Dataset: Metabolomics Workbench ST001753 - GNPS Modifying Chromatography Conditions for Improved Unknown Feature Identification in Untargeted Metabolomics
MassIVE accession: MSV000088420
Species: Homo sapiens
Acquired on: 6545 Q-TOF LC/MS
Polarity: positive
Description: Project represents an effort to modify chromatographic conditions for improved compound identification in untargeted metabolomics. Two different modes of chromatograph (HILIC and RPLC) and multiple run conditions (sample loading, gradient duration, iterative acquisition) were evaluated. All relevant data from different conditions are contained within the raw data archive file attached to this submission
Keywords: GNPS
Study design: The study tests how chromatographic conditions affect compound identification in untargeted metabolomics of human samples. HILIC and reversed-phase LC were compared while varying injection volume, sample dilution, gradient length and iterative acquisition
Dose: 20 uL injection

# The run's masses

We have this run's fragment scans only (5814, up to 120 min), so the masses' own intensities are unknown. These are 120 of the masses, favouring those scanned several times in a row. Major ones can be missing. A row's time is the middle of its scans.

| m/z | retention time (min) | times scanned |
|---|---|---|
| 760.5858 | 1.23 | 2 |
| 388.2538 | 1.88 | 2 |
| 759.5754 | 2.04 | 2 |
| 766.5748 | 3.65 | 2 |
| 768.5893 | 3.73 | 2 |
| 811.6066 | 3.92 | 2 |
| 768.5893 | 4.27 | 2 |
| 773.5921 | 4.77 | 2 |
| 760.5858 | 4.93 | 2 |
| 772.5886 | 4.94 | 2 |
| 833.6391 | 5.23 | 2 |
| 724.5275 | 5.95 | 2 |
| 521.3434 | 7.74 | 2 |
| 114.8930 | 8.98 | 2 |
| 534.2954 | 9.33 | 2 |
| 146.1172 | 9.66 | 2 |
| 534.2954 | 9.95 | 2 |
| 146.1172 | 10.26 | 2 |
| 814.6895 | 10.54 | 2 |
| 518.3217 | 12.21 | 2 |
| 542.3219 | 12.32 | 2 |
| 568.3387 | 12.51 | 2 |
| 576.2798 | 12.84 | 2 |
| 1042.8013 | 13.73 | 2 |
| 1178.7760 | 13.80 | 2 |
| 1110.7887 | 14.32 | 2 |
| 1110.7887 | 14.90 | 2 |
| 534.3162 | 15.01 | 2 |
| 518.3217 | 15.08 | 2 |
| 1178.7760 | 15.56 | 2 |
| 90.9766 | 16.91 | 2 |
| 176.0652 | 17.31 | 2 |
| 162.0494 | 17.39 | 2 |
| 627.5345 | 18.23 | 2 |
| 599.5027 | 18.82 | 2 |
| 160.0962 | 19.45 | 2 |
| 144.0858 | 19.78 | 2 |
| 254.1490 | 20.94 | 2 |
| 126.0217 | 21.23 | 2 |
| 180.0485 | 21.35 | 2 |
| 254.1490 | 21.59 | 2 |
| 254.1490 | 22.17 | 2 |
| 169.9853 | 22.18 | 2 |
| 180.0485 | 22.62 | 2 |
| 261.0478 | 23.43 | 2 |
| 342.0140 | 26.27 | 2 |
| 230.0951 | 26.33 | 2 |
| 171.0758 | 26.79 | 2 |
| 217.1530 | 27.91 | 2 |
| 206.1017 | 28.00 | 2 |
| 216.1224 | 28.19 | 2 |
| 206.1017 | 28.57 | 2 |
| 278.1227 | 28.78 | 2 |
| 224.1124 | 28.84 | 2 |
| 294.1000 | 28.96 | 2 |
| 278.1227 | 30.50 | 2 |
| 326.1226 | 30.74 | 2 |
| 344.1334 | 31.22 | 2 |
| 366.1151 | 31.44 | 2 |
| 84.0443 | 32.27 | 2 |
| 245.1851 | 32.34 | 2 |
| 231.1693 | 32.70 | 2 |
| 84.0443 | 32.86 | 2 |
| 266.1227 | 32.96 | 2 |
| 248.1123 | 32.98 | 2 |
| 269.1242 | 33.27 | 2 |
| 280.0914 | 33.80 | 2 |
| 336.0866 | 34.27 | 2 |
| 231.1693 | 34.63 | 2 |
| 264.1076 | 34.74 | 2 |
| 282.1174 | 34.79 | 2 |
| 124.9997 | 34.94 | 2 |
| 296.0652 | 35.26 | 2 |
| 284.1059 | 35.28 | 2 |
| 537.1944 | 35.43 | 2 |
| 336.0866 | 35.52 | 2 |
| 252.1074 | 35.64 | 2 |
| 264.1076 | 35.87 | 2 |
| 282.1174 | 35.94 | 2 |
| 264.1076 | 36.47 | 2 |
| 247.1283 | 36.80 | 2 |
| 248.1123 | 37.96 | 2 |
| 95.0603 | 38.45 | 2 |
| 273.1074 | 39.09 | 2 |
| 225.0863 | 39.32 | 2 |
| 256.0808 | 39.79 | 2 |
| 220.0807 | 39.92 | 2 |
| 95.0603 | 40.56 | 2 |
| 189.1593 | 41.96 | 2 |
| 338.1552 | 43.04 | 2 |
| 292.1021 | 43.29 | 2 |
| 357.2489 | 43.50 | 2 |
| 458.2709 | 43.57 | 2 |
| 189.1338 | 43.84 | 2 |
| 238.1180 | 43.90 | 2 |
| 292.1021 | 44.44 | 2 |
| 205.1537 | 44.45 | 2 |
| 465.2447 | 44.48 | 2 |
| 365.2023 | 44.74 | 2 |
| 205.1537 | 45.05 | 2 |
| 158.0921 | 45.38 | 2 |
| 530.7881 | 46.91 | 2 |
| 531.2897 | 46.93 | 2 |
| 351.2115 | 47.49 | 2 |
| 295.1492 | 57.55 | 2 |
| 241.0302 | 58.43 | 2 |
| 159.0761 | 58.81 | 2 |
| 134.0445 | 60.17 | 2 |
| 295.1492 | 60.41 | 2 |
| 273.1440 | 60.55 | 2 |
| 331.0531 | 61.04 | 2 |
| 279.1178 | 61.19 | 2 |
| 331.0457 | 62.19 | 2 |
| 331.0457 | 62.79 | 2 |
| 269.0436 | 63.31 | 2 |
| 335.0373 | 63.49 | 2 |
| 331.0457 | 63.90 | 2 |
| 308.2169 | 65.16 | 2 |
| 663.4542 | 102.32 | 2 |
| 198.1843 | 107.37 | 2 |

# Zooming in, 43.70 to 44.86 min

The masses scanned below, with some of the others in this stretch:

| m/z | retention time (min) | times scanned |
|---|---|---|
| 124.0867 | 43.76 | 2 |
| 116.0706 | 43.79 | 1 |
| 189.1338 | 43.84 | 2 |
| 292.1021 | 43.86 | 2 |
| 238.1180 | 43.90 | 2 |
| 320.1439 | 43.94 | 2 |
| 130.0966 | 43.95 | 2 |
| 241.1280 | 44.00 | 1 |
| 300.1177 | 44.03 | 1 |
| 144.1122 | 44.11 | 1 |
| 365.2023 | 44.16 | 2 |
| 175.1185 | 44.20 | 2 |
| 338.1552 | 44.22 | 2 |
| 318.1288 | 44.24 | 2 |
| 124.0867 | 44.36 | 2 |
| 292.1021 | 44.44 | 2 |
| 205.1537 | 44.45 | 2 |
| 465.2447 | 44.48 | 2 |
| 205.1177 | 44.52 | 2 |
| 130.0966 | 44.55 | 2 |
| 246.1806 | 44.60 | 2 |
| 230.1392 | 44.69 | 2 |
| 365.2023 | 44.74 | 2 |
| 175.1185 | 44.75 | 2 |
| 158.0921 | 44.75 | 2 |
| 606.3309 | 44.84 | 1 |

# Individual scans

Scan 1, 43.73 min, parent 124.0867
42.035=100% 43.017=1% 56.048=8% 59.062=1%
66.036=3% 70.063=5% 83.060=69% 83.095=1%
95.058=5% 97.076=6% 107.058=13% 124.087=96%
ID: The ion is C6H10N3+. Estimated probability 1.00.
Peak formulas, by exact mass: 124.087 = precursor; 97.076 = C5H9N2+ (loss of HCN); 83.060 = C4H7N2+ (loss of C2H3N); 42.035 = C2H4N+ (loss of C4H6N2)

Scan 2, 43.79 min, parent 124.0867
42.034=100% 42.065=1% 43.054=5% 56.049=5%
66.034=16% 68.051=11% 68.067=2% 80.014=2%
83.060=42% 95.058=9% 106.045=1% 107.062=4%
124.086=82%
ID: The ion is C6H10N3+. Estimated probability 0.98.
Peak formulas, by exact mass: 124.086 = precursor; 83.060 = C4H7N2+ (loss of C2H3N); 66.034 = C4H4N+ (loss of C2H6N2); 56.049 = C3H6N+ (loss of C3H4N2); 43.054 = C3H7+ (loss of C3H3N3); 42.034 = C2H4N+ (loss of C4H6N2)

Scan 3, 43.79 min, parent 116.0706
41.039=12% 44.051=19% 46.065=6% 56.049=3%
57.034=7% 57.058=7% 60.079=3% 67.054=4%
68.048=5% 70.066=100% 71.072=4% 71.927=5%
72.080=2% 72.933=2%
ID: Likely formula C5H9NO2 ([M+H]+, ion C5H10NO2+). Estimated probability 0.95. Likely class: Carboxylic acids and derivatives.
Peak formulas, by exact mass: 70.066 = C4H8N+ (loss of CH2O2); 57.034 = C3H5O+ (loss of C2H5NO); 46.065 = C2H8N+ (loss of C3H2O2); 41.039 = C3H5+ (loss of C2H5NO2)
Possible structures for C5H9NO2 [M+H]+ (probability): 2-(prop-1-enylamino)acetic acid, CC=CNCC(=O)O 6%; Proline, O=C(O)C1CCCN1 6%; not listed 88%

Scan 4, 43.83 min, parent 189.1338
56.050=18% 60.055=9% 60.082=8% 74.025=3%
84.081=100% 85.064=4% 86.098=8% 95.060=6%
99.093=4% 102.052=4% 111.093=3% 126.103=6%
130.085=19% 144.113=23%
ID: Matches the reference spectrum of Homoarginine. Formula C7H16N4O2, ion [M+H]+, structure C(=O)(O)C(N)CCCCNC(=N)N.
Peak formulas, by exact mass: 144.113 = C6H14N3O+ (loss of CH3NO); 126.103 = C6H12N3+ (loss of CH5NO2); 85.064 = C5H9O+ (loss of C2H8N4O); 84.081 = C5H10N+ (loss of C2H7N3O2); 74.025 = C2H4NO2+ (loss of C5H13N3); 56.050 = C3H6N+ (loss of C4H11N3O2)

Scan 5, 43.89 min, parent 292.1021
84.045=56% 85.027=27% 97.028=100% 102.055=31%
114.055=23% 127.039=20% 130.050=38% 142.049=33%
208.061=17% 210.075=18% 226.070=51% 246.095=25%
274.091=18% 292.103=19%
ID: The ion is C11H18NO8+. Estimated probability 1.00. Likely class: Carboxylic acids and derivatives.
Peak formulas, by exact mass: 292.103 = precursor; 274.091 = C11H16NO7+ (loss of H2O); 246.095 = C10H16NO6+ (loss of CH2O2); 226.070 = C10H12NO5+; 210.075 = C10H12NO4+; 208.061 = C10H10NO4+; 130.050 = C5H8NO3+ (loss of C6H10O5); 127.039 = C6H7O3+ (loss of C5H11NO5); 114.055 = C5H8NO2+ (loss of C6H10O6); 102.055 = C4H8NO2+ (loss of C7H10O6); 97.028 = C5H5O2+ (loss of C6H13NO6); 85.027 = C4H5O2+; 84.045 = C4H6NO+

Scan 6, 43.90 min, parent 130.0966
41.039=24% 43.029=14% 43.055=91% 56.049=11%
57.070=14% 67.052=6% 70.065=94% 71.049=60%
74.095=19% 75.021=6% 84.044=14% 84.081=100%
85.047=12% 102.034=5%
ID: Likely formula C5H11N3O ([M+H]+, ion C5H12N3O+). Estimated probability 0.93.
Peak formulas, by exact mass: 84.044 = C4H6NO+ (loss of CH6N2); 74.095 = C4H12N+ (loss of CN2O); 71.049 = C4H7O+ (loss of CH5N3); 70.065 = C4H8N+ (loss of CH4N2O); 57.070 = C4H9+ (loss of CH3N3O); 56.049 = C3H6N+ (loss of C2H6N2O); 43.055 = C3H7+ (loss of C2H5N3O); 41.039 = C3H5+ (loss of C2H7N3O)
Possible structures (probability): 4-guanidinobutanal, N=C(N)NCCCC=O as [M+H]+ 34%; 1-(diaminomethylidene)pyrrolidin-1-ium-2-ol, NC(N)=[N+]1CCCC1O as [M+H]+ 11%; not listed 55%

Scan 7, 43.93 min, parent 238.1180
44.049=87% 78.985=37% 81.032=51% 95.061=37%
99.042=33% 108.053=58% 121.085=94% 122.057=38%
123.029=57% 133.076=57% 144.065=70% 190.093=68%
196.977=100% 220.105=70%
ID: Small ions: 144.065 C6H10NO3+, 121.085 C5H13O3+, 95.061 C5H7N2+, 44.049 C2H6N+. No confident formula. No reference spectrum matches.

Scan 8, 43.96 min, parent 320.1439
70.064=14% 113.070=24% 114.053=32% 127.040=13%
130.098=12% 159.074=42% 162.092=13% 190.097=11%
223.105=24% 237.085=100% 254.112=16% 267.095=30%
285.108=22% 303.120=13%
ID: The ion is C12H22N3O7+. Estimated probability 0.99.
Peak formulas, by exact mass: 303.120 = C12H19N2O7+ (loss of NH3); 285.108 = C12H17N2O6+ (loss of H2O + NH3); 254.112 = C11H16N3O4+; 190.097 = C10H12N3O+; 162.092 = C10H12NO+; 130.098 = C5H12N3O+ (loss of C7H10O6); 113.070 = C5H9N2O+; 70.064 = C4H8N+

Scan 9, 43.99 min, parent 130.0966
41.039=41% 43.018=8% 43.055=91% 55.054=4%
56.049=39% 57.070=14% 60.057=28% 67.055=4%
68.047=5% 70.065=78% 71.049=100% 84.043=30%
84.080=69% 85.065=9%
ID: Likely formula C5H11N3O ([M+H]+, ion C5H12N3O+). Estimated probability 0.94.
Peak formulas, by exact mass: 84.043 = C4H6NO+ (loss of CH6N2); 71.049 = C4H7O+ (loss of CH5N3); 70.065 = C4H8N+ (loss of CH4N2O); 57.070 = C4H9+ (loss of CH3N3O); 56.049 = C3H6N+ (loss of C2H6N2O); 43.055 = C3H7+ (loss of C2H5N3O); 43.018 = C2H3O+ (loss of C3H9N3); 41.039 = C3H5+ (loss of C2H7N3O)
Possible structures (probability): 4-guanidinobutanal, N=C(N)NCCCC=O as [M+H]+ 34%; 1-(diaminomethylidene)pyrrolidin-1-ium-2-ol, NC(N)=[N+]1CCCC1O as [M+H]+ 11%; not listed 55%

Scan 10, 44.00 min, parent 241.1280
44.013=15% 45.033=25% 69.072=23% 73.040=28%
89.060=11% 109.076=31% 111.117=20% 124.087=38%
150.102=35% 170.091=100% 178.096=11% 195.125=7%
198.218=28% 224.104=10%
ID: Likely formula C10H16N4O3 ([M+H]+, ion C10H17N4O3+). Estimated probability 0.99. Likely class: Peptidomimetics.
Peak formulas, by exact mass: 224.104 = C10H14N3O3+ (loss of NH3); 195.125 = C9H15N4O+ (loss of CH2O2); 150.102 = C8H12N3+ (loss of C2H5NO3); 124.087 = C6H10N3+ (loss of C4H7NO3); 111.117 = C8H15+ (loss of C2H2N4O3); 109.076 = C6H9N2+ (loss of C4H8N2O3); 89.060 = C4H9O2+ (loss of C6H8N4O); 73.040 = C2H5N2O+ (loss of C8H12N2O2); 45.033 = C2H5O+ (loss of C8H12N4O2); 44.013 = CH2NO+ (loss of C9H15N3O2)

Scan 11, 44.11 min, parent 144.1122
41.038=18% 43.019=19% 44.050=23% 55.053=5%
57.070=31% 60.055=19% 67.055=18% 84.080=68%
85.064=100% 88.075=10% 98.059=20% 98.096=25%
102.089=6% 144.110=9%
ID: Likely formula C6H13N3O ([M+H]+, ion C6H14N3O+). Estimated probability 0.94.
Peak formulas, by exact mass: 98.059 = C5H8NO+ (loss of CH6N2); 88.075 = C4H10NO+ (loss of C2H4N2); 84.080 = C5H10N+ (loss of CH4N2O); 67.055 = C5H7+ (loss of CH7N3O); 57.070 = C4H9+ (loss of C2H5N3O); 55.053 = C4H7+ (loss of C2H7N3O); 44.050 = C2H6N+ (loss of C4H8N2O); 43.019 = C2H3O+ (loss of C4H11N3); 41.038 = C3H5+ (loss of C3H9N3O)

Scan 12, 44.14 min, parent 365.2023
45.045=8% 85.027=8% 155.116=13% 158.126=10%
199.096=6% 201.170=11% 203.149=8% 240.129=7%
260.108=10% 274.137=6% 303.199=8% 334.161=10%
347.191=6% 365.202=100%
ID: Losses from the precursor: H2O to 347.191, CH5N to 334.161, C6H10O5 to 203.149. No confident formula. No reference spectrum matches.

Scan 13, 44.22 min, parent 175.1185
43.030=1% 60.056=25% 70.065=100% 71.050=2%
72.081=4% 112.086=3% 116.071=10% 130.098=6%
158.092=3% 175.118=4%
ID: [M+H]+, C6H14N4O2, N=C(N)NCCCC(N)C(=O)O, Arginine [level 2].
Peak formulas, by exact mass: 175.118 = precursor; 158.092 = C6H12N3O2+ (loss of NH3); 130.098 = C5H12N3O+ (loss of CH3NO); 116.071 = C5H10NO2+ from *CCCC(N)C(=O)O; 112.086 = C5H10N3+ (loss of CH5NO2); 72.081 = C4H10N+ (loss of C2H5N3O2); 71.050 = C4H7O+ (loss of C2H8N4O); 70.065 = C4H8N+ (loss of C2H7N3O2)

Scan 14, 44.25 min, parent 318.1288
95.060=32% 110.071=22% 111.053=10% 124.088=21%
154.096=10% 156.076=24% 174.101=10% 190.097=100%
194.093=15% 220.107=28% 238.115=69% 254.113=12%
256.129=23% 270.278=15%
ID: Likely formula C12H19N3O7 ([M+H]+, ion C12H20N3O7+). Estimated probability 0.95. Likely class: Carboxylic acids and derivatives.
Peak formulas, by exact mass: 256.129 = C11H18N3O4+ (loss of CH2O3); 254.113 = C11H16N3O4+ (loss of CH2O2 + H2O); 220.107 = C11H14N3O2+; 194.093 = C9H12N3O2+ (loss of C3H8O5); 190.097 = C10H12N3O+; 156.076 = C6H10N3O2+ (loss of C6H10O5); 110.071 = C5H8N3+; 95.060 = C5H7N2+
Possible structures for C12H19N3O7 [M+H]+ (probability): <small>D</small>-Fructose-<small>L</small>-histidine, O=C(O)C(Cc1cnc[nH]1)NCC(=O)C(O)C(O)C(O)CO 20%; N-(1-Deoxy-1-fructosyl)histidine, O=C(O)C(Cc1c[nH]cn1)NCC1(O)OC(CO)C(O)C1O 12%; O=C(O)C(Cc1cnc[nH]1)NCC1(O)OCC(O)C(O)C1O 5%; not listed 63%

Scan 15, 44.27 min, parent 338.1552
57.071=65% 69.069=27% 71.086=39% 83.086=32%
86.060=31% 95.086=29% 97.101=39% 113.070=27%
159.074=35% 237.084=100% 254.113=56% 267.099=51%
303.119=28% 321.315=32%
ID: Likely formula C12H23N3O8 ([M+H]+, ion C12H24N3O8+). This scan alone may not settle the call. Estimated probability 0.75.
Peak formulas, by exact mass: 303.119 = C12H19N2O7+ (loss of H2O + NH3); 254.113 = C11H16N3O4+; 113.070 = C5H9N2O+; 97.101 = C7H13+; 95.086 = C7H11+; 86.060 = C4H8NO+; 83.086 = C6H11+; 71.086 = C5H11+; 69.069 = C5H9+; 57.071 = C4H9+

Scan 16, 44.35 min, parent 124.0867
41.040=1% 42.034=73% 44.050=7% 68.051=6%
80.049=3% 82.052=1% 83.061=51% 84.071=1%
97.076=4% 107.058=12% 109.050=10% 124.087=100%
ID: The ion is C6H10N3+. Estimated probability 1.00.
Peak formulas, by exact mass: 124.087 = precursor; 97.076 = C5H9N2+ (loss of HCN); 83.061 = C4H7N2+ (loss of C2H3N); 44.050 = C2H6N+ (loss of C4H4N2); 42.034 = C2H4N+ (loss of C4H6N2)

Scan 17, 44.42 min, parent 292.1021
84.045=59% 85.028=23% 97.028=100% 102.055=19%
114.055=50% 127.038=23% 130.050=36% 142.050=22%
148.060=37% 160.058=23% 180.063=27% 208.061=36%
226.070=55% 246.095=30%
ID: The ion is C11H18NO8+. Estimated probability 1.00. Likely class: Carboxylic acids and derivatives.
Peak formulas, by exact mass: 246.095 = C10H16NO6+ (loss of CH2O2); 226.070 = C10H12NO5+; 208.061 = C10H10NO4+; 148.060 = C5H10NO4+ (loss of C6H8O4); 142.050 = C6H8NO3+ (loss of C5H10O5); 130.050 = C5H8NO3+ (loss of C6H10O5); 114.055 = C5H8NO2+ (loss of C6H10O6); 102.055 = C4H8NO2+ (loss of C7H10O6); 97.028 = C5H5O2+ (loss of C6H13NO6); 85.028 = C4H5O2+; 84.045 = C4H6NO+

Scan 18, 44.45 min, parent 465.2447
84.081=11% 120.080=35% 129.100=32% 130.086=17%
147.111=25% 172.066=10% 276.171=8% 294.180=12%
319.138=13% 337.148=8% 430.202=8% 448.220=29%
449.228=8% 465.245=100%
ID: Likely formula C21H32N6O6 ([M+H]+, ion C21H33N6O6+). Estimated probability 0.94.
Peak formulas, by exact mass: 465.245 = precursor; 449.228 = C21H31N5O6+•; 448.220 = C21H30N5O6+ (loss of NH3); 337.148 = C15H21N4O5+ (loss of C6H12N2O); 319.138 = C15H19N4O4+ (loss of C6H14N2O2); 276.171 = C15H22N3O2+ (loss of C6H11N3O4); 130.086 = C6H12NO2+; 120.080 = C8H10N+; 84.081 = C5H10N+
Possible structures for C21H32N6O6 [M+H]+ (probability): NCCCCC(NC(=O)C(Cc1ccccc1)NC(=O)CNC(=O)C(N)CC(N)=O)C(=O)O (in silico) 21%; not listed 79%

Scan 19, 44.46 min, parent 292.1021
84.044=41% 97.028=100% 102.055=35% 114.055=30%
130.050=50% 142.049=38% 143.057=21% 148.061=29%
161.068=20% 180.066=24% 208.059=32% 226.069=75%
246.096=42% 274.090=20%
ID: The ion is C11H18NO8+. Estimated probability 1.00. Likely class: Carboxylic acids and derivatives.
Peak formulas, by exact mass: 274.090 = C11H16NO7+ (loss of H2O); 246.096 = C10H16NO6+ (loss of CH2O2); 226.069 = C10H12NO5+; 208.059 = C10H10NO4+; 180.066 = C9H10NO3+; 148.061 = C5H10NO4+ (loss of C6H8O4); 142.049 = C6H8NO3+ (loss of C5H10O5); 130.050 = C5H8NO3+ (loss of C6H10O5); 114.055 = C5H8NO2+ (loss of C6H10O6); 102.055 = C4H8NO2+ (loss of C7H10O6); 97.028 = C5H5O2+ (loss of C6H13NO6); 84.044 = C4H6NO+

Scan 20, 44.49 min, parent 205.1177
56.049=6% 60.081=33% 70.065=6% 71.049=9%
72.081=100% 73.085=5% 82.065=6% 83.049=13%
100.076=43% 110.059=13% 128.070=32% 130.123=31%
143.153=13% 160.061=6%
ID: Likely formula C8H16N2O4 ([M+H]+, ion C8H17N2O4+). Estimated probability 0.95. Likely class: Carboxylic acids and derivatives.
Peak formulas, by exact mass: 160.061 = C6H10NO4+ (loss of C2H7N); 130.123 = C7H16NO+ (loss of CHNO3); 128.070 = C6H10NO2+ (loss of C2H7NO2); 110.059 = C6H8NO+; 100.076 = C5H10NO+ (loss of C3H7NO3); 83.049 = C5H7O+ (loss of C3H10N2O3); 82.065 = C5H8N+ (loss of C3H9NO4); 72.081 = C4H10N+ (loss of C4H7NO4); 71.049 = C4H7O+ (loss of C4H10N2O3); 70.065 = C4H8N+ (loss of C4H9NO4); 60.081 = C3H10N+ (loss of C5H7NO4); 56.049 = C3H6N+ (loss of C5H11NO4)

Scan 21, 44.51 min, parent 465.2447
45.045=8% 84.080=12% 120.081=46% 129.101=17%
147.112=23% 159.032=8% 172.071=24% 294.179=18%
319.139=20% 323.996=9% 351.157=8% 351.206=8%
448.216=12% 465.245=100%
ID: Likely formula C21H32N6O6 ([M+H]+, ion C21H33N6O6+). Estimated probability 0.95. Likely class: Polypeptides.
Peak formulas, by exact mass: 465.245 = precursor; 351.206 = C20H25N5O+•; 319.139 = C15H19N4O4+ (loss of C6H14N2O2); 172.071 = C6H10N3O3+; 159.032 = C9H5NO2+•; 120.081 = C8H10N+; 84.080 = C5H10N+
Possible structures for C21H32N6O6 [M+H]+ (probability): NCCCCC(NC(=O)C(Cc1ccccc1)NC(=O)CNC(=O)C(N)CC(N)=O)C(=O)O (in silico) 21%; not listed 79%

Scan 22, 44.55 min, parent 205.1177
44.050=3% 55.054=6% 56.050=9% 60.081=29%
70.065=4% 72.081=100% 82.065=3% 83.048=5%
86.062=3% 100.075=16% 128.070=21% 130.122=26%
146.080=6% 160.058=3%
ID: Likely formula C8H16N2O4 ([M+H]+, ion C8H17N2O4+). Estimated probability 0.96. Likely class: Carboxylic acids and derivatives.
Peak formulas, by exact mass: 146.080 = C6H12NO3+ (loss of C2H5NO); 130.122 = C7H16NO+ (loss of CHNO3); 128.070 = C6H10NO2+ (loss of C2H7NO2); 100.075 = C5H10NO+ (loss of C3H7NO3); 83.048 = C5H7O+ (loss of C3H10N2O3); 72.081 = C4H10N+ (loss of C4H7NO4); 60.081 = C3H10N+ (loss of C5H7NO4); 56.050 = C3H6N+ (loss of C5H11NO4); 55.054 = C4H7+ (loss of C4H10N2O4)

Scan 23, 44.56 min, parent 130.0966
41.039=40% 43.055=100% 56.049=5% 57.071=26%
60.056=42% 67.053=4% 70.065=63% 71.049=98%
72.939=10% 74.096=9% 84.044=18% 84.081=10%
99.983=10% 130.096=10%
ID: Likely formula C5H11N3O ([M+H]+, ion C5H12N3O+). Estimated probability 0.93.
Peak formulas, by exact mass: 84.044 = C4H6NO+ (loss of CH6N2); 74.096 = C4H12N+ (loss of CN2O); 71.049 = C4H7O+ (loss of CH5N3); 70.065 = C4H8N+ (loss of CH4N2O); 57.071 = C4H9+ (loss of CH3N3O); 56.049 = C3H6N+ (loss of C2H6N2O); 43.055 = C3H7+ (loss of C2H5N3O); 41.039 = C3H5+ (loss of C2H7N3O)
Possible structures (probability): 4-guanidinobutanal, N=C(N)NCCCC=O as [M+H]+ 34%; 1-(diaminomethylidene)pyrrolidin-1-ium-2-ol, NC(N)=[N+]1CCCC1O as [M+H]+ 11%; not listed 55%

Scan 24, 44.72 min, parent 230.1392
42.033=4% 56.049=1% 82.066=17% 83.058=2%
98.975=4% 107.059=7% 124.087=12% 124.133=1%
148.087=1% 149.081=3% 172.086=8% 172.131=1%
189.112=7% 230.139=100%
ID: The ion is C12H16N5+. Estimated probability 0.94. Likely class: Diazines.
Peak formulas, by exact mass: 230.139 = precursor; 189.112 = C10H13N4+ (loss of C2H3N); 172.086 = C10H10N3+ (loss of C2H6N2); 149.081 = C7H9N4+ (loss of C5H7N); 148.087 = C8H10N3+ (loss of C4H6N2); 124.087 = C6H10N3+ (loss of C6H6N2); 82.066 = C5H8N+ (loss of C7H8N4); 56.049 = C3H6N+ (loss of C9H10N4); 42.033 = C2H4N+ (loss of C10H12N4)

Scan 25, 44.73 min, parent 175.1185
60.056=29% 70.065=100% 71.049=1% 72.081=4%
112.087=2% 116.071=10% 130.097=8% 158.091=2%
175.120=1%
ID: Arginine, C6H14N4O2, [M+H]+, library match (level 2). SMILES N=C(N)NCCCC(N)C(=O)O. (Organic acids and derivatives > Carboxylic acids and derivatives).
Peak formulas, by exact mass: 175.120 = precursor; 130.097 = C5H12N3O+ (loss of CH3NO); 116.071 = C5H10NO2+ from *CCCC(N)C(=O)O; 112.087 = C5H10N3+ (loss of CH5NO2); 72.081 = C4H10N+ (loss of C2H5N3O2); 71.049 = C4H7O+ (loss of C2H8N4O); 70.065 = C4H8N+ (loss of C2H7N3O2)

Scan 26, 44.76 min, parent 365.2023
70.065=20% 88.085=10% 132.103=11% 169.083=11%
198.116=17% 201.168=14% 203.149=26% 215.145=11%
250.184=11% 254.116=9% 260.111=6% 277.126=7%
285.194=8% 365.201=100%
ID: Losses from the precursor: C6H10O5 to 203.149. Small ions: 132.103 C6H14NO2+, 70.065 C4H8N+. Possible markers: 70.065 (proline immonium). Tentative formulas, best first: C14H29N4O7+, score 0.10. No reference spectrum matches.

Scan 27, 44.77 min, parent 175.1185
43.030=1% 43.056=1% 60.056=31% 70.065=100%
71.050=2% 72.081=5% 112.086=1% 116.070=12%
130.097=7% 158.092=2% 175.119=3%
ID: Level 2: Arginine | C6H14N4O2 | [M+H]+ | N=C(N)NCCCC(N)C(=O)O.
Peak formulas, by exact mass: 175.119 = precursor; 158.092 = C6H12N3O2+ (loss of NH3); 130.097 = C5H12N3O+ (loss of CH3NO); 116.070 = C5H10NO2+ from *CCCC(N)C(=O)O; 112.086 = C5H10N3+ (loss of CH5NO2); 72.081 = C4H10N+ (loss of C2H5N3O2); 71.050 = C4H7O+ (loss of C2H8N4O); 70.065 = C4H8N+ (loss of C2H7N3O2)

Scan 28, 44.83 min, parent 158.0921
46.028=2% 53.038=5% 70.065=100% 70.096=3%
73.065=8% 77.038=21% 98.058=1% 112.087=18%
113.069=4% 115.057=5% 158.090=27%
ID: Likely formula C6H11N3O2 ([M+H]+, ion C6H12N3O2+). Estimated probability 0.94. Likely class: Carboxylic acids and derivatives.
Peak formulas, by exact mass: 112.087 = C5H10N3+ (loss of CH2O2); 73.065 = C4H9O+ (loss of C2H3N3O); 70.065 = C4H8N+ (loss of C2H4N2O2); 53.038 = C4H5+ (loss of C2H7N3O2)

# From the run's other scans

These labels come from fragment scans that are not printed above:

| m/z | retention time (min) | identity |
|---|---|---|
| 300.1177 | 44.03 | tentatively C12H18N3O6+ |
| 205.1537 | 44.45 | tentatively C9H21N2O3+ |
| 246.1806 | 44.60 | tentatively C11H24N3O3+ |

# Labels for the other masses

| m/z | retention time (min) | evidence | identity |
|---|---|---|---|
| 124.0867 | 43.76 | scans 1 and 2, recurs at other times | C6H10N3+ (perhaps background, or a peak's tail) |
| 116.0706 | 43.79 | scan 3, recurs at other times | probably C5H9NO2 [M+H]+ (perhaps background, or a peak's tail) |
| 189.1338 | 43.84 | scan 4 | putatively Homoarginine, C7H16N4O2 [M+H]+ |
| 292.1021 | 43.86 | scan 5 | C11H18NO8+ |
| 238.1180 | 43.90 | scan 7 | unknown |
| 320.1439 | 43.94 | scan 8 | C12H22N3O7+ |
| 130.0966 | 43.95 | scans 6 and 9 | probably C5H11N3O [M+H]+ |
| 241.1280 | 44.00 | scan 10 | probably C10H16N4O3 [M+H]+ |
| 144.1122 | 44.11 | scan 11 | probably C6H13N3O [M+H]+ |
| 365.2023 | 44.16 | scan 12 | unknown |
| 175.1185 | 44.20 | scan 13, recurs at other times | putatively Arginine, C6H14N4O2 [M+H]+ (perhaps background, or a peak's tail) |
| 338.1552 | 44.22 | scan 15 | probably C12H23N3O8 [M+H]+ |
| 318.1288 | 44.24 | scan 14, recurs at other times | probably C12H19N3O7 [M+H]+ (perhaps background, or a peak's tail) |
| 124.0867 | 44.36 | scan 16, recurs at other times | C6H10N3+ (perhaps background, or a peak's tail) |
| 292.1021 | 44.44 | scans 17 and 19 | C11H18NO8+ |
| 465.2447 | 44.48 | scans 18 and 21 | probably C21H32N6O6 [M+H]+ |
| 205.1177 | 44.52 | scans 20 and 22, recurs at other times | probably C8H16N2O4 [M+H]+ (perhaps background, or a peak's tail) |
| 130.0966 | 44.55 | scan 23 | probably C5H11N3O [M+H]+ |
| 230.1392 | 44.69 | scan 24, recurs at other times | C12H16N5+ (perhaps background, or a peak's tail) |
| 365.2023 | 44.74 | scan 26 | unknown |
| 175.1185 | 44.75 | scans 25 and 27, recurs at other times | putatively Arginine, C6H14N4O2 [M+H]+ (perhaps background, or a peak's tail) |
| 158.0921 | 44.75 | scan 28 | probably C6H11N3O2 [M+H]+ |
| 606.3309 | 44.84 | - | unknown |